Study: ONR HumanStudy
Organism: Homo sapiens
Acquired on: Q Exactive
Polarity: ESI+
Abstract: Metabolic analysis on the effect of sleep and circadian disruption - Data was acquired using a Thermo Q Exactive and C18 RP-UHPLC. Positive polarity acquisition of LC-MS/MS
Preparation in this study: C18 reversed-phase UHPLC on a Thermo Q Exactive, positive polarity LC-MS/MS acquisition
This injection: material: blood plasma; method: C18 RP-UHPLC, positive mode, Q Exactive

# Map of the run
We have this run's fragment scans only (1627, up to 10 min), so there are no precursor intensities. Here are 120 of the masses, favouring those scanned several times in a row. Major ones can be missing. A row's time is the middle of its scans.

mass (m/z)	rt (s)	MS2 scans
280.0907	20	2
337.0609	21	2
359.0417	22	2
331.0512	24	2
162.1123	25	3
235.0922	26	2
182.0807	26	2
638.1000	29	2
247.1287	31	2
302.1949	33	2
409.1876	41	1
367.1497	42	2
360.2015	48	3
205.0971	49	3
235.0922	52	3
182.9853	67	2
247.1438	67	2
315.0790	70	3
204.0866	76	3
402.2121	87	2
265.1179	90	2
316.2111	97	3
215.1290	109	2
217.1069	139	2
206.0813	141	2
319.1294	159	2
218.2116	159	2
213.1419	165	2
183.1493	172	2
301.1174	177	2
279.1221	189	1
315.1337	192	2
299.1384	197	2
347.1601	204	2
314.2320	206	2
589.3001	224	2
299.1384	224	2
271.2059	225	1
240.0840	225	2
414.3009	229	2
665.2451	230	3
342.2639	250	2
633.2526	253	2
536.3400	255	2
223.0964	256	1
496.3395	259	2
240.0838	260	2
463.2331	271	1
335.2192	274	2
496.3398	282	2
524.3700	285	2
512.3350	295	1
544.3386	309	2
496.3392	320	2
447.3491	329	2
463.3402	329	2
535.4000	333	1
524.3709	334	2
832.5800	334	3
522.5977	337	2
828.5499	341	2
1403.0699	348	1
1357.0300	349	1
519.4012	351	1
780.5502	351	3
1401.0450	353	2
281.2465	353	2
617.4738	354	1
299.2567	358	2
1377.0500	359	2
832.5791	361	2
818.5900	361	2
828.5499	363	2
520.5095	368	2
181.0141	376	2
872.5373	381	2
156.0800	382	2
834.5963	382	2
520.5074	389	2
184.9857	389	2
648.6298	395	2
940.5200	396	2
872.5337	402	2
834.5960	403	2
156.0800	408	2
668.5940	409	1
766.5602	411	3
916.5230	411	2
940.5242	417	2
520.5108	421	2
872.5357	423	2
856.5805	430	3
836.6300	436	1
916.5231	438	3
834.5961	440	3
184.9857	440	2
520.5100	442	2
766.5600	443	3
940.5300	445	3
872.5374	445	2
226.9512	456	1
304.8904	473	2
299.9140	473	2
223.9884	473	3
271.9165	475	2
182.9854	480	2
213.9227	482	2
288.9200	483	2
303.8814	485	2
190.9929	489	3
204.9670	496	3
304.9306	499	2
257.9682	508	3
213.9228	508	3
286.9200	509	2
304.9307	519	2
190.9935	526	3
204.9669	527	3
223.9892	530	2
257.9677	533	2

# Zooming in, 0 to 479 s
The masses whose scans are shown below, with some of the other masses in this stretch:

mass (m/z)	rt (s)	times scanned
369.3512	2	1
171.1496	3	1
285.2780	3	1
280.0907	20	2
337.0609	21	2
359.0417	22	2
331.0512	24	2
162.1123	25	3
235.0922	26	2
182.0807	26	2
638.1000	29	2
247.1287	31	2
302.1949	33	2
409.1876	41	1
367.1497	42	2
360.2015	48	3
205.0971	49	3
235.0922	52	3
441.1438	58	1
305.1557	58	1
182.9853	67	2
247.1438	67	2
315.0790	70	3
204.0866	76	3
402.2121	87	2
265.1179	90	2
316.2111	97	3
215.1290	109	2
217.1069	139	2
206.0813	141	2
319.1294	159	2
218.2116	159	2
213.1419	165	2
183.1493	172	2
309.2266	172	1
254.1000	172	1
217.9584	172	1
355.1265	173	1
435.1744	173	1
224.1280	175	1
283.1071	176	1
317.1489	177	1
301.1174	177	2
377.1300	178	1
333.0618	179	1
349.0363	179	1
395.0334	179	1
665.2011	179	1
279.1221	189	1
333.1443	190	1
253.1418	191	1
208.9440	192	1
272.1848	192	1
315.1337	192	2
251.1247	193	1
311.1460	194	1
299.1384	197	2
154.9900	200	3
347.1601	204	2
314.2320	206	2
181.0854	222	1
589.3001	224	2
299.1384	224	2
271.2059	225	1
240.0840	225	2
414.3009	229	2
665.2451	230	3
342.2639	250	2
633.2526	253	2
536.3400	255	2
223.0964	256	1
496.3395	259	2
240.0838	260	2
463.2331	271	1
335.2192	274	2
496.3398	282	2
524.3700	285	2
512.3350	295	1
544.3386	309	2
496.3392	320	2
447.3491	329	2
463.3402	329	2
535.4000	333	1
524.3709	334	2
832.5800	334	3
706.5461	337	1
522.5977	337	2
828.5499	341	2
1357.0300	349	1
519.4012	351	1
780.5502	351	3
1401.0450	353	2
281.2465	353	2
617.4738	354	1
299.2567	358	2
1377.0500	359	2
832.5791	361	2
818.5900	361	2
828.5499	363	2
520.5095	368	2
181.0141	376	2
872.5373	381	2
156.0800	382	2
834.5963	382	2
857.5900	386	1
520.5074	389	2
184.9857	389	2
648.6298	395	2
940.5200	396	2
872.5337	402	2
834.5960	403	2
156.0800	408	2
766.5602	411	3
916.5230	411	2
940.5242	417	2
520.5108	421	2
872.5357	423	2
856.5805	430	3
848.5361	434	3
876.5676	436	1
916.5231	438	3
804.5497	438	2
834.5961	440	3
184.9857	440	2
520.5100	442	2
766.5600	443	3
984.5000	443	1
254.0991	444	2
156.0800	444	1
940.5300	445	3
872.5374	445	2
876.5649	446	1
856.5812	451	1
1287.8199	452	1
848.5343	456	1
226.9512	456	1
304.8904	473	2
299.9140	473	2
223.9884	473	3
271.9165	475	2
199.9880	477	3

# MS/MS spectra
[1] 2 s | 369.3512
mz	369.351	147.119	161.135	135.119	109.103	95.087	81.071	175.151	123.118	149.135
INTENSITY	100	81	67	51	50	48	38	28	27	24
Ion formula C27H45+; adduct and structure open. This scan alone may not settle the call. Some main peaks are unassigned, so the spectrum may be mixed.

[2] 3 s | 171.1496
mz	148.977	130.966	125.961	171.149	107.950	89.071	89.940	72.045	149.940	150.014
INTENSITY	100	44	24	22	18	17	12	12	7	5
Best ion formula, uncertain: C9H19N2O+. Some main peaks are unassigned, so the spectrum may be mixed.

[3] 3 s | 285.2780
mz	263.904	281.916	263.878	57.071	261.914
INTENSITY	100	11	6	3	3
Ion formula C18H37O2+; adduct and structure open. This scan alone may not settle the call. Some main peaks are unassigned, so the spectrum may be mixed.

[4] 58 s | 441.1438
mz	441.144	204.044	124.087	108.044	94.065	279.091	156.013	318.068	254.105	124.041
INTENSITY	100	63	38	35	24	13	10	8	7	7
[M+H]+ of C18H24N4O7S, probably Cc1cc(C)nc(NS(=O)(=O)c2ccc(NC3OC(CO)C(O)C(O)C3O)cc2)n1. Confidence 0.73. Likely class: Benzene and substituted derivatives.
Peaks:
m/z 441.144 C18H25N4O7S+ (precursor)
m/z 318.068 C15H14N2O4S+•
m/z 279.091 C12H15N4O2S+ (piece *Nc1ccc(S(=O)(=O)Nc2nc(C)cc(C)n2)cc1)
m/z 254.105 C9H20NO5S+
m/z 156.013 C2H6NO7+
m/z 124.087 C6H10N3+ (piece *Nc1nc(C)cc(C)n1)
m/z 108.044 C6H6NO+
m/z 94.065 C6H8N+
Chance of each structure for C18H24N4O7S [M+H]+:
0.73 Cc1cc(C)nc(NS(=O)(=O)c2ccc(NC3OC(CO)C(O)C(O)C3O)cc2)n1
0.27 none of these

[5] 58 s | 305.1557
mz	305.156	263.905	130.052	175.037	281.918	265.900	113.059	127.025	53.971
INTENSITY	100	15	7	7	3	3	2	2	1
Ion formula C12H26NaO7+; adduct and structure open. This ion alone may not settle the call.

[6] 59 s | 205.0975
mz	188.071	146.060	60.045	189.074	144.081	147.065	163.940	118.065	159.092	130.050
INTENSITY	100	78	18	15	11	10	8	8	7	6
[M+H]+ of C11H12N2O2, probably Tryptophan, NC(Cc1c[nH]c2ccccc12)C(=O)O. Confidence 0.82. Likely class: Indoles and derivatives.
Peaks:
m/z 188.071 C11H10NO2+
m/z 159.092 C10H11N2+ tryptophan immonium
m/z 146.060 C9H8NO+
m/z 144.081 C10H10N+
m/z 118.065 C8H8N+ (piece *c1c[nH]c2ccccc12)
m/z 60.045 C2H6NO+
Chance of each structure for C11H12N2O2 [M+H]+:
0.82 Tryptophan, NC(Cc1c[nH]c2ccccc12)C(=O)O
0.18 none of these

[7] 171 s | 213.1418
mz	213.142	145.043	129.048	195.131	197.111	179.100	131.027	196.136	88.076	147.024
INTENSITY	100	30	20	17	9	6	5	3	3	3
Mass differences fit H2O to 195.131.

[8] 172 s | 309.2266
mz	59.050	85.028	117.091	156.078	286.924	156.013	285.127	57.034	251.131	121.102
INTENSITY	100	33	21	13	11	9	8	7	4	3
Ion C15H33O6+, likely [M+H]+ of C15H32O6; structure open. This scan alone may not settle the call. Confidence 0.92.
Peaks:
m/z 117.091 C6H13O2+
m/z 85.028 C4H5O2+
m/z 59.050 C3H7O+
m/z 57.034 C3H5O+
Chance of each structure for C15H32O6 [M+H]+:
0.26 PPG (5), CC(O)COC(C)COC(C)COC(C)COC(C)CO
0.07 CC(O)COCC(C)OC(C)COCC(C)OC(C)CO
0.03 CC(O)COC(C)COCC(C)OCC(C)OCC(C)O
0.03 OCCCOCCCOCCCOCCCOCCCO
0.61 none of these

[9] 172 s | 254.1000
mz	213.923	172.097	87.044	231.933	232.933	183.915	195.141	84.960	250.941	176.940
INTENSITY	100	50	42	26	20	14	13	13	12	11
Best ion formula, uncertain: C10H17NNaO5+. Some main peaks are unassigned, so the spectrum may be mixed.

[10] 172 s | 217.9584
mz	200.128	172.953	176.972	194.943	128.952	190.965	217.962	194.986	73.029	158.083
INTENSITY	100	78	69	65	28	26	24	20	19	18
Reads as inorganic or metal-containing ion. Confidence 0.80.

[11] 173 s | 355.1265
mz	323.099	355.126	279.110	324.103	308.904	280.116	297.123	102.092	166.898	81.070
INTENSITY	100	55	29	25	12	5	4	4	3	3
Ion C17H20N2NaO5+, likely [M+Na]+ of C17H20N2O5; structure open. Confidence 0.73.
Peaks:
m/z 355.126 C17H20N2NaO5+ (precursor)
m/z 323.099 C16H16N2NaO4+
m/z 279.110 C15H16N2NaO2+

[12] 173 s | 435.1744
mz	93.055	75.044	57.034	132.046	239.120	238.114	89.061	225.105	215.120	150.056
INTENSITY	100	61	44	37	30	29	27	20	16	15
Best ion formula, uncertain: C21H27N2O8+. Confidence 0.63.
Peaks:
m/z 150.056 C8H8NO2+
m/z 93.055 C3H9O3+
m/z 89.061 C4H9O2+
m/z 75.044 C3H7O2+
m/z 57.034 C3H5O+
Chance of each structure for C21H26N2O8 [M+H]+:
0.18 O=C(Nc1ccc(Cc2ccc(NC(=O)OCC(O)CO)cc2)cc1)OCC(O)CO (in silico)
0.82 none of these

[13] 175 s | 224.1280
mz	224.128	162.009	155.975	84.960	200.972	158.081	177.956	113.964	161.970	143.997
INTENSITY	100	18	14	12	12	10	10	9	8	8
Unassigned.

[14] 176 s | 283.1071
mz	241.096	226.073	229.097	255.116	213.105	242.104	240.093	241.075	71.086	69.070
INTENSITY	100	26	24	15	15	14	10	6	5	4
Best ion formula, uncertain: C16H15N2O3+. This ion alone may not settle the call. Confidence 0.79.
Peaks:
m/z 242.104 C14H14N2O2+•
m/z 241.096 C14H13N2O2+
m/z 229.097 C13H13N2O2+
m/z 226.073 C13H10N2O2+•
m/z 69.070 C5H9+

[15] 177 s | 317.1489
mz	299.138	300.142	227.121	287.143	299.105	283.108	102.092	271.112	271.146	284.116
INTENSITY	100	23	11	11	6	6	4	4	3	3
Best ion formula, uncertain: C17H21N2O4+. Confidence 0.53.
Peaks:
m/z 299.138 C17H19N2O3+
m/z 283.108 C16H15N2O3+
m/z 102.092 C5H12NO+

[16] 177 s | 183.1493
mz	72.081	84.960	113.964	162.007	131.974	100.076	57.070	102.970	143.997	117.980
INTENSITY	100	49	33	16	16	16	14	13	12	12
Ion C10H19N2O+, likely [M+H]+ of C10H18N2O; structure open. Some main peaks are unassigned, so the spectrum may be mixed.

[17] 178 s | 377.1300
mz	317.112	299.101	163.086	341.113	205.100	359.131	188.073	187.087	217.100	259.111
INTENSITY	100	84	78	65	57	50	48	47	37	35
Probably not a sample metabolite as such: calcium adduct ion, CaC18H27NO3S+. Confidence 0.67.

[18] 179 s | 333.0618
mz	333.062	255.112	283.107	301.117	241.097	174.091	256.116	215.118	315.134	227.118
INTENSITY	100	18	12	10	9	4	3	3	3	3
Ion formula C12H14N4NaO4S+; adduct and structure open. This ion alone may not settle the call.

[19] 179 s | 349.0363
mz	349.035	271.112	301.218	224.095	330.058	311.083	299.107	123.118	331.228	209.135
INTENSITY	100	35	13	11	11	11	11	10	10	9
Best ion formula, uncertain: C12H14KN4O4S+. This scan alone may not settle the call. Some main peaks are unassigned, so the spectrum may be mixed.

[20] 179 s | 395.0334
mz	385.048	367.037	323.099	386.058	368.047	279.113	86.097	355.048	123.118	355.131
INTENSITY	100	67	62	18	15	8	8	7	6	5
Mass differences fit CO to 367.037. Low-mass fragments fit 86.097 C5H12N+.

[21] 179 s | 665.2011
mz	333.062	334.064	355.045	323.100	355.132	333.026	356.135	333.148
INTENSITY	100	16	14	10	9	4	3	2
Candidate ion formulas, none certain: C24H38N2NaO18+ 0.09.

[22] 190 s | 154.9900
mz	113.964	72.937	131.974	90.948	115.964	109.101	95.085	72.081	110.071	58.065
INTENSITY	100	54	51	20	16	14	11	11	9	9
Reads as inorganic or metal-containing ion. Confidence 0.80.

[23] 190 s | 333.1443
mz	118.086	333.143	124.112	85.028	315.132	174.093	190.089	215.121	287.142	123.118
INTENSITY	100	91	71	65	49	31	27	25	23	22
Best ion formula, uncertain: C17H21N2O5+. This ion alone may not settle the call. Confidence 0.65.
Peaks:
m/z 333.143 C17H21N2O5+ (precursor)
m/z 315.132 C17H19N2O4+
m/z 124.112 C8H14N+
m/z 118.086 C5H12NO2+
m/z 85.028 C4H5O2+

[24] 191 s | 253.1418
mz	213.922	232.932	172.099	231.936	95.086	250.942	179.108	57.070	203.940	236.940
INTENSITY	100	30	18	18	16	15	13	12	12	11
Best ion formula, uncertain: C14H21O4+. This scan alone may not settle the call. Some main peaks are unassigned, so the spectrum may be mixed.

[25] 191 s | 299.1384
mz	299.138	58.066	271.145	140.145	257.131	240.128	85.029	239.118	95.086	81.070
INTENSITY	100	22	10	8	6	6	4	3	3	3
Best ion formula, uncertain: C17H19N2O3+. This scan alone may not settle the call. Confidence 0.66.
Peaks:
m/z 299.138 C17H19N2O3+ (precursor)
m/z 271.145 C16H19N2O2+
m/z 239.118 C15H15N2O+
m/z 95.086 C7H11+
m/z 85.029 C4H5O2+
m/z 81.070 C6H9+
m/z 58.066 C3H8N+

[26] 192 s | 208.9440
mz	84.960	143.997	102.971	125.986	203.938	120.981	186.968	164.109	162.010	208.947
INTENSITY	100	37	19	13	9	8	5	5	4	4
Reads as inorganic or metal-containing ion. Confidence 0.80.

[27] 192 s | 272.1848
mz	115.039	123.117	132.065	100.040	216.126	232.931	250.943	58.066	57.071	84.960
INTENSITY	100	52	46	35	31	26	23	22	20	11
Ion C14H26NO4+, likely [M+H]+ of C14H25NO4; structure open. Confidence 0.89. Likely class: Fatty Acyls. This scan alone may not settle the call.
Peaks:
m/z 132.065 C5H10NO3+
m/z 123.117 C9H15+
m/z 115.039 C5H7O3+
m/z 100.040 C4H6NO2+
m/z 58.066 C3H8N+
m/z 57.071 C4H9+
Chance of each structure for C14H25NO4 [M+H]+:
0.14 COC(=O)CCC(=O)N1C(C)(C)CC(O)CC1(C)C (in silico)
0.03 COC(=O)CCC(=O)OC1CC(C)(C)NC(C)(C)C1
0.83 none of these

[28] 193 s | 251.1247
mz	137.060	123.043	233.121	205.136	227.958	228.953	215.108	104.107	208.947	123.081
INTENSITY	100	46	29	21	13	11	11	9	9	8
Low-mass fragments fit 123.081 C8H11O+, 104.107 C5H14NO+.

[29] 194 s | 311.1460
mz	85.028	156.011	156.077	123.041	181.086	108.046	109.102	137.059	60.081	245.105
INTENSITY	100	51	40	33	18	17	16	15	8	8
Best ion formula, uncertain: C14H24NaO6+. This spectrum alone may not be enough to confirm it. Confidence 0.68.
Peaks:
m/z 181.086 C10H13O3+
m/z 137.059 C8H9O2+
m/z 123.041 C5H8NaO2+
m/z 85.028 C4H5O2+

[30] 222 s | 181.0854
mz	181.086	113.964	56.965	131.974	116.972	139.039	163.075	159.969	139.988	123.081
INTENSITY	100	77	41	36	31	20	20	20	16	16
Ion formula C10H13O3+; adduct and structure open. Some main peaks are unassigned, so the spectrum may be mixed.

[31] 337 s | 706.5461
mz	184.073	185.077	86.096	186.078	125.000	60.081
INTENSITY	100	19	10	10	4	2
Candidate ion formulas, none certain: C37H77N3O7P+ 0.12. Low-mass fragments fit 86.096 C5H12N+.

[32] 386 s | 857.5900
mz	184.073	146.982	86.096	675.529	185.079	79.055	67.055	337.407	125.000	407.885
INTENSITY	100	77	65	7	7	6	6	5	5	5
Best ion formula, uncertain: C48H84NNaO8P+. The selected precursor is its M+1 isotope peak. Confidence 0.54.

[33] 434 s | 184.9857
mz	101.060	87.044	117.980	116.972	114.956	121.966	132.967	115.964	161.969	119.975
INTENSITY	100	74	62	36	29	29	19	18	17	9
Reads as inorganic or metal-containing ion. Confidence 0.80.

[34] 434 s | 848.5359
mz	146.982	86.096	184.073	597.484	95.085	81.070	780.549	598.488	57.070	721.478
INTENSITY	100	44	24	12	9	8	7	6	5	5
Best ion formula, uncertain: C45H80NNaO10P+. This ion alone may not settle the call. Confidence 0.79.
Peaks:
m/z 146.982 C2H5NaO4P+
m/z 95.085 C7H11+
m/z 86.096 C5H12N+
m/z 81.070 C6H9+
m/z 57.070 C4H9+

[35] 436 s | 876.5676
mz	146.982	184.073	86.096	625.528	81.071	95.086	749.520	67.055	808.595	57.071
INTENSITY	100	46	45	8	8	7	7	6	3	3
Low-mass fragments fit 95.086 C7H11+, 86.096 C5H12N+, 81.071 C6H9+, 67.055 C5H7+.

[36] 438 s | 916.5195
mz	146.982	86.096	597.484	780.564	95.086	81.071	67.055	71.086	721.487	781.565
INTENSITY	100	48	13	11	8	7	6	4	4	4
Low-mass fragments fit 95.086 C7H11+, 86.096 C5H12N+, 81.071 C6H9+, 67.055 C5H7+.

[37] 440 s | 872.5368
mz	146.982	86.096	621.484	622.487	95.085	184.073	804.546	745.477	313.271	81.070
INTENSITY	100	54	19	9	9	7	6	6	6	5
Low-mass fragments fit 95.085 C7H11+, 86.096 C5H12N+, 81.070 C6H9+.

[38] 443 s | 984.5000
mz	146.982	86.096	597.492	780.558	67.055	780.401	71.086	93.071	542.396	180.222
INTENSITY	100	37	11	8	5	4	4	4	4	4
Low-mass fragments fit 86.096 C5H12N+, 67.055 C5H7+.

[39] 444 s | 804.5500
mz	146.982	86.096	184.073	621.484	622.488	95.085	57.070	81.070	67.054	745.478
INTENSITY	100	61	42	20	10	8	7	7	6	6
Ion C44H80NNaO8P+, likely [M+Na]+ of C44H80NO8P; structure open. Confidence 0.75. Likely class: Glycerophospholipids.
Peaks:
m/z 745.478 C41H71NaO8P+
m/z 146.982 C2H5NaO4P+
m/z 95.085 C7H11+
m/z 86.096 C5H12N+
m/z 81.070 C6H9+
m/z 67.054 C5H7+
m/z 57.070 C4H9+

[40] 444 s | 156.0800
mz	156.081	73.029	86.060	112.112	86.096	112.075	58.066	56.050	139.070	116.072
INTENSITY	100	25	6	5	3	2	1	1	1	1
Low-mass fragments fit 56.050 C3H6N+.

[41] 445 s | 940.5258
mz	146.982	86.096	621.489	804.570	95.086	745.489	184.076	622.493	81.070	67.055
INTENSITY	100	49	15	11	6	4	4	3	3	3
Low-mass fragments fit 95.086 C7H11+, 86.096 C5H12N+.

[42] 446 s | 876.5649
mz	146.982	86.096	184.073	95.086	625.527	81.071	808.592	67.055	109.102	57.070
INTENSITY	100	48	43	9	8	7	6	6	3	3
Low-mass fragments fit 95.086 C7H11+, 86.096 C5H12N+, 81.071 C6H9+, 67.055 C5H7+.

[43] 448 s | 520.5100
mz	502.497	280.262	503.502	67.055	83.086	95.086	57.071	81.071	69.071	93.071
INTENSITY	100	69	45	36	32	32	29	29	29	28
Low-mass fragments fit 95.086 C7H11+, 93.071 C7H9+, 83.086 C6H11+, 81.071 C6H9+, 69.071 C5H9+, 67.055 C5H7+, 57.071 C4H9+.

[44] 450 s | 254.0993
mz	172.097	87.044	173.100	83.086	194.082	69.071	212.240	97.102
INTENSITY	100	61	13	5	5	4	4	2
[M+Na]+ of C10H17NO5; best candidate, uncertain: 2-[acetyl(2-acetyloxyethyl)amino]ethyl acetate, CC(=O)OCCN(CCOC(C)=O)C(C)=O. Confidence 0.64. Likely class: Carboxylic acids and derivatives.
Peaks:
m/z 194.082 C10H12NO3+
m/z 172.097 C8H14NO3+
m/z 87.044 C4H7O2+
m/z 83.086 C6H11+
m/z 69.071 C5H9+
Chance of each structure for C10H17NO5 [M+Na]+:
0.64 2-[acetyl(2-acetyloxyethyl)amino]ethyl acetate, CC(=O)OCCN(CCOC(C)=O)C(C)=O
0.36 none of these

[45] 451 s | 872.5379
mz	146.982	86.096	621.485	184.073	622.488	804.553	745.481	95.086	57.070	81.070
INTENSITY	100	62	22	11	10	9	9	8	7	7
Low-mass fragments fit 95.086 C7H11+, 86.096 C5H12N+, 81.070 C6H9+, 57.070 C4H9+.

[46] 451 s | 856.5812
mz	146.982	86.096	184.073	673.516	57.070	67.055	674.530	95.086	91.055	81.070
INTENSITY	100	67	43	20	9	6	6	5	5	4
A weak lead: PC 40:6, C48H84NO8P, [M+Na]+. Confidence 0.52.
Peaks:
m/z 146.982 C2H5NaO4P+
m/z 95.086 C7H11+
m/z 91.055 C7H7+
m/z 86.096 C5H12N+
m/z 81.070 C6H9+
m/z 67.055 C5H7+
m/z 57.070 C4H9+

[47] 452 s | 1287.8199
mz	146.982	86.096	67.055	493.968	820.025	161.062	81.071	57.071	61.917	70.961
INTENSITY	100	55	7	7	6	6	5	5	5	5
Low-mass fragments fit 86.096 C5H12N+, 81.071 C6H9+, 67.055 C5H7+, 57.071 C4H9+.

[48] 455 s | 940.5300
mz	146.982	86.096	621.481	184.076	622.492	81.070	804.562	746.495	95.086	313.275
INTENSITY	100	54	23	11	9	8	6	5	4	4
Low-mass fragments fit 86.096 C5H12N+, 81.070 C6H9+.

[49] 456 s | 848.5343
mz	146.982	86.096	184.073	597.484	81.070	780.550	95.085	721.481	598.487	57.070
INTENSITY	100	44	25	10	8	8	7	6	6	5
Best ion formula, uncertain: C45H80NNaO10P+. This ion alone may not settle the call. Confidence 0.64.
Peaks:
m/z 146.982 C2H5NaO4P+
m/z 95.085 C7H11+
m/z 86.096 C5H12N+
m/z 81.070 C6H9+
m/z 57.070 C4H9+

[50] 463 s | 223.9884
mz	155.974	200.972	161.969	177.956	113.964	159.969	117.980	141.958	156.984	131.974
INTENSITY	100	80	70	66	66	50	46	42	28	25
Reads as inorganic or metal-containing ion. Confidence 0.80.

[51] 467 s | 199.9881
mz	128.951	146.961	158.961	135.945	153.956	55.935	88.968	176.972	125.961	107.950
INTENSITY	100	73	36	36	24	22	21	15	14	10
Reads as inorganic or metal-containing ion. Confidence 0.80.

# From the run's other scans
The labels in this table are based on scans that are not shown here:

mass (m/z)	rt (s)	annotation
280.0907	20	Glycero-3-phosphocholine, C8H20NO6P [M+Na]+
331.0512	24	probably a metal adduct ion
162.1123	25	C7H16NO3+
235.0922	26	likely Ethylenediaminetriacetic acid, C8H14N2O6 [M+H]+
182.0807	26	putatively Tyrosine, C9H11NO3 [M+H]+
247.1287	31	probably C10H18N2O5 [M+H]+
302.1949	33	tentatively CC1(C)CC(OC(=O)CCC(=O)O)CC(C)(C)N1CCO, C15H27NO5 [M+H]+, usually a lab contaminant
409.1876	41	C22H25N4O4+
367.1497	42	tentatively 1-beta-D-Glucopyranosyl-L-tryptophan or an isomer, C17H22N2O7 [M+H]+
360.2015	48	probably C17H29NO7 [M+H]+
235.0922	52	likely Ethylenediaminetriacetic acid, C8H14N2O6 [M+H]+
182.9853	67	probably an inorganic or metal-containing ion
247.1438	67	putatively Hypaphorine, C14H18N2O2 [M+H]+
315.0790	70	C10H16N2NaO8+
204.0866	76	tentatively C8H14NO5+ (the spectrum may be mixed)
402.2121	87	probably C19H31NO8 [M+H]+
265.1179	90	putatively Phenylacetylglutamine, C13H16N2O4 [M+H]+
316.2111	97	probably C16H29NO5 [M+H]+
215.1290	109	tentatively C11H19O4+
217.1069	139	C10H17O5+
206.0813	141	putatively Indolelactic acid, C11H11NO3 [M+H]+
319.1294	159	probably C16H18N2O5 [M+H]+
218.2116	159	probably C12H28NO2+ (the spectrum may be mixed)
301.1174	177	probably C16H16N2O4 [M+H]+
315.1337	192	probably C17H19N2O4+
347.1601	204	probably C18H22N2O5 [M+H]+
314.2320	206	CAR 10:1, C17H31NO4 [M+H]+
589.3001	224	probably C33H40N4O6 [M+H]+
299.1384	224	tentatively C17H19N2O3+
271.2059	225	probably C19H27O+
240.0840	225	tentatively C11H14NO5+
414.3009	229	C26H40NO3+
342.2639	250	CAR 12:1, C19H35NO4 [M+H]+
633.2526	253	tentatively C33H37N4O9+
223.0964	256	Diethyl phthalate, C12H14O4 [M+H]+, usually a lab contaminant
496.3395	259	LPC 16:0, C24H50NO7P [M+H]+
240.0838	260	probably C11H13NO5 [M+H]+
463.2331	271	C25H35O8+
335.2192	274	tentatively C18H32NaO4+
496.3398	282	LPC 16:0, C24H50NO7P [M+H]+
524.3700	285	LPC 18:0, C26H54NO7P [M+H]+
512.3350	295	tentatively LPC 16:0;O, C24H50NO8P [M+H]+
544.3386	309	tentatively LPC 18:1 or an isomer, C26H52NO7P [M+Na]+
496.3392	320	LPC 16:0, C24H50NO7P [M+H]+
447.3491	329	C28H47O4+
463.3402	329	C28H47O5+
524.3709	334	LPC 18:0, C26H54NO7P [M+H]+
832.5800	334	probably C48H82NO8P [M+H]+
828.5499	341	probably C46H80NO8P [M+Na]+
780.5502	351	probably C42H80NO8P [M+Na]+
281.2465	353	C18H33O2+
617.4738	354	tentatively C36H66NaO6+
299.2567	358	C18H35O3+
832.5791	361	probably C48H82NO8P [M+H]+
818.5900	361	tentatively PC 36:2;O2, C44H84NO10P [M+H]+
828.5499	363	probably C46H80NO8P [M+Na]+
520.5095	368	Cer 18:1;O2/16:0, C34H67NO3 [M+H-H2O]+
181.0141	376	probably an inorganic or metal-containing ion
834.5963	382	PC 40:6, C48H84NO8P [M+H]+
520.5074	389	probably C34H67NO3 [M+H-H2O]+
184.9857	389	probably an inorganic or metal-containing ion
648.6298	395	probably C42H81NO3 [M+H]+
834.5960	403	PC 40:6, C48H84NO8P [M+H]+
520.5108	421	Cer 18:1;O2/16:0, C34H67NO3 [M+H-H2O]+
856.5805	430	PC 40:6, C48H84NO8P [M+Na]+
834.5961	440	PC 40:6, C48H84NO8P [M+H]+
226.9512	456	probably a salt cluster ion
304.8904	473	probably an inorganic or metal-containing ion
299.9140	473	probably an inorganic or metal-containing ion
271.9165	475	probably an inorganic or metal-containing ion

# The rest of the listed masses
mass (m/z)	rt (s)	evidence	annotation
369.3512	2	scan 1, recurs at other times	probably C27H45+ (the spectrum may be mixed) (perhaps background, or a peak's tail)
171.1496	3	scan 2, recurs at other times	tentatively C9H19N2O+ (the spectrum may be mixed) (perhaps background, or a peak's tail)
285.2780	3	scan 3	probably C18H37O2+ (the spectrum may be mixed)
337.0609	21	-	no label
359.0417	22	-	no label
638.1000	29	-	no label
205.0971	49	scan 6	likely Tryptophan, C11H12N2O2 [M+H]+
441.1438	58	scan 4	likely Cc1cc(C)nc(NS(=O)(=O)c2ccc(NC3OC(CO)C(O)C(O)C3O)cc2)n1, C18H24N4O7S [M+H]+
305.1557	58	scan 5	probably C12H26NaO7+
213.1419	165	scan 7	no label
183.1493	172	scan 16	probably C10H18N2O [M+H]+ (the spectrum may be mixed)
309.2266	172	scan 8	probably C15H32O6 [M+H]+
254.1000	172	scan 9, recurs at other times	tentatively C10H17NNaO5+ (the spectrum may be mixed) (perhaps background, or a peak's tail)
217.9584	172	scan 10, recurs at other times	probably an inorganic or metal-containing ion (perhaps background, or a peak's tail)
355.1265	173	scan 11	probably C17H20N2O5 [M+Na]+
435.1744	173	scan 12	tentatively C21H27N2O8+
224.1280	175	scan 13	no label
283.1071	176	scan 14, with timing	probably [M+H-H2O]+ of the molecule that gives 301.1174 (C16H16N2O4)
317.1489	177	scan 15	tentatively C17H21N2O4+
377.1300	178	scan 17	probably a calcium adduct ion
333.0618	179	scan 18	probably C12H14N4NaO4S+
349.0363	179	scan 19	tentatively C12H14KN4O4S+ (the spectrum may be mixed)
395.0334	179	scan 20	no label
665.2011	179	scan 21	no label
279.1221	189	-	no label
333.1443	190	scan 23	tentatively C17H21N2O5+
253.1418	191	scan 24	tentatively C14H21O4+ (the spectrum may be mixed)
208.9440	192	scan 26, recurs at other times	probably an inorganic or metal-containing ion (perhaps background, or a peak's tail)
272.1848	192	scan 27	probably C14H25NO4 [M+H]+
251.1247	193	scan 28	no label
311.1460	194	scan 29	tentatively C14H24NaO6+
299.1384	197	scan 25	tentatively C17H19N2O3+
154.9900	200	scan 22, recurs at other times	probably an inorganic or metal-containing ion (perhaps background, or a peak's tail)
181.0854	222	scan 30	probably C10H13O3+ (the spectrum may be mixed)
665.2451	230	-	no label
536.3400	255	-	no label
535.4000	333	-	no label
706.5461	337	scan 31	no label
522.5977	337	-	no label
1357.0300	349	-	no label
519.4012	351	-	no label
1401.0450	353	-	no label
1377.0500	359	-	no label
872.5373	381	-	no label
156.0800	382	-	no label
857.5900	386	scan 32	perhaps an isotope peak of C48H84NNaO8P+
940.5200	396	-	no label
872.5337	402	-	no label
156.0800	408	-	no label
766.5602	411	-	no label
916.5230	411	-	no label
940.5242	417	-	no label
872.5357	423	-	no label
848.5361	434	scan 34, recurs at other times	tentatively C45H80NNaO10P+ (perhaps background, or a peak's tail)
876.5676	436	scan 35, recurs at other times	no label (perhaps background, or a peak's tail)
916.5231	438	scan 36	no label
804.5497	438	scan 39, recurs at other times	probably C44H80NO8P [M+Na]+ (perhaps background, or a peak's tail)
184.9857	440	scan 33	probably an inorganic or metal-containing ion
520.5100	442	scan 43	no label
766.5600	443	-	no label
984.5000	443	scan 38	no label
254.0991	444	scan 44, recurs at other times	tentatively 2-[acetyl(2-acetyloxyethyl)amino]ethyl acetate, C10H17NO5 [M+Na]+, usually a lab contaminant (perhaps background, or a peak's tail)
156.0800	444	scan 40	no label
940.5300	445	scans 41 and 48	no label
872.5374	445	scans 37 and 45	no label
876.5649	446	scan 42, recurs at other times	no label (perhaps background, or a peak's tail)
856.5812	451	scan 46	tentatively PC 40:6, C48H84NO8P [M+Na]+
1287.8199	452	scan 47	no label
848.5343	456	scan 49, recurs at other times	tentatively C45H80NNaO10P+ (perhaps background, or a peak's tail)
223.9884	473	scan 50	probably an inorganic or metal-containing ion
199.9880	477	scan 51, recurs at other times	probably an inorganic or metal-containing ion (perhaps background, or a peak's tail)

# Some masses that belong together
- At 177 s, 2 masses probably come from one molecule, C16H16N2O4: 301.1174 [M+H]+ and 283.1071 [M+H-H2O]+.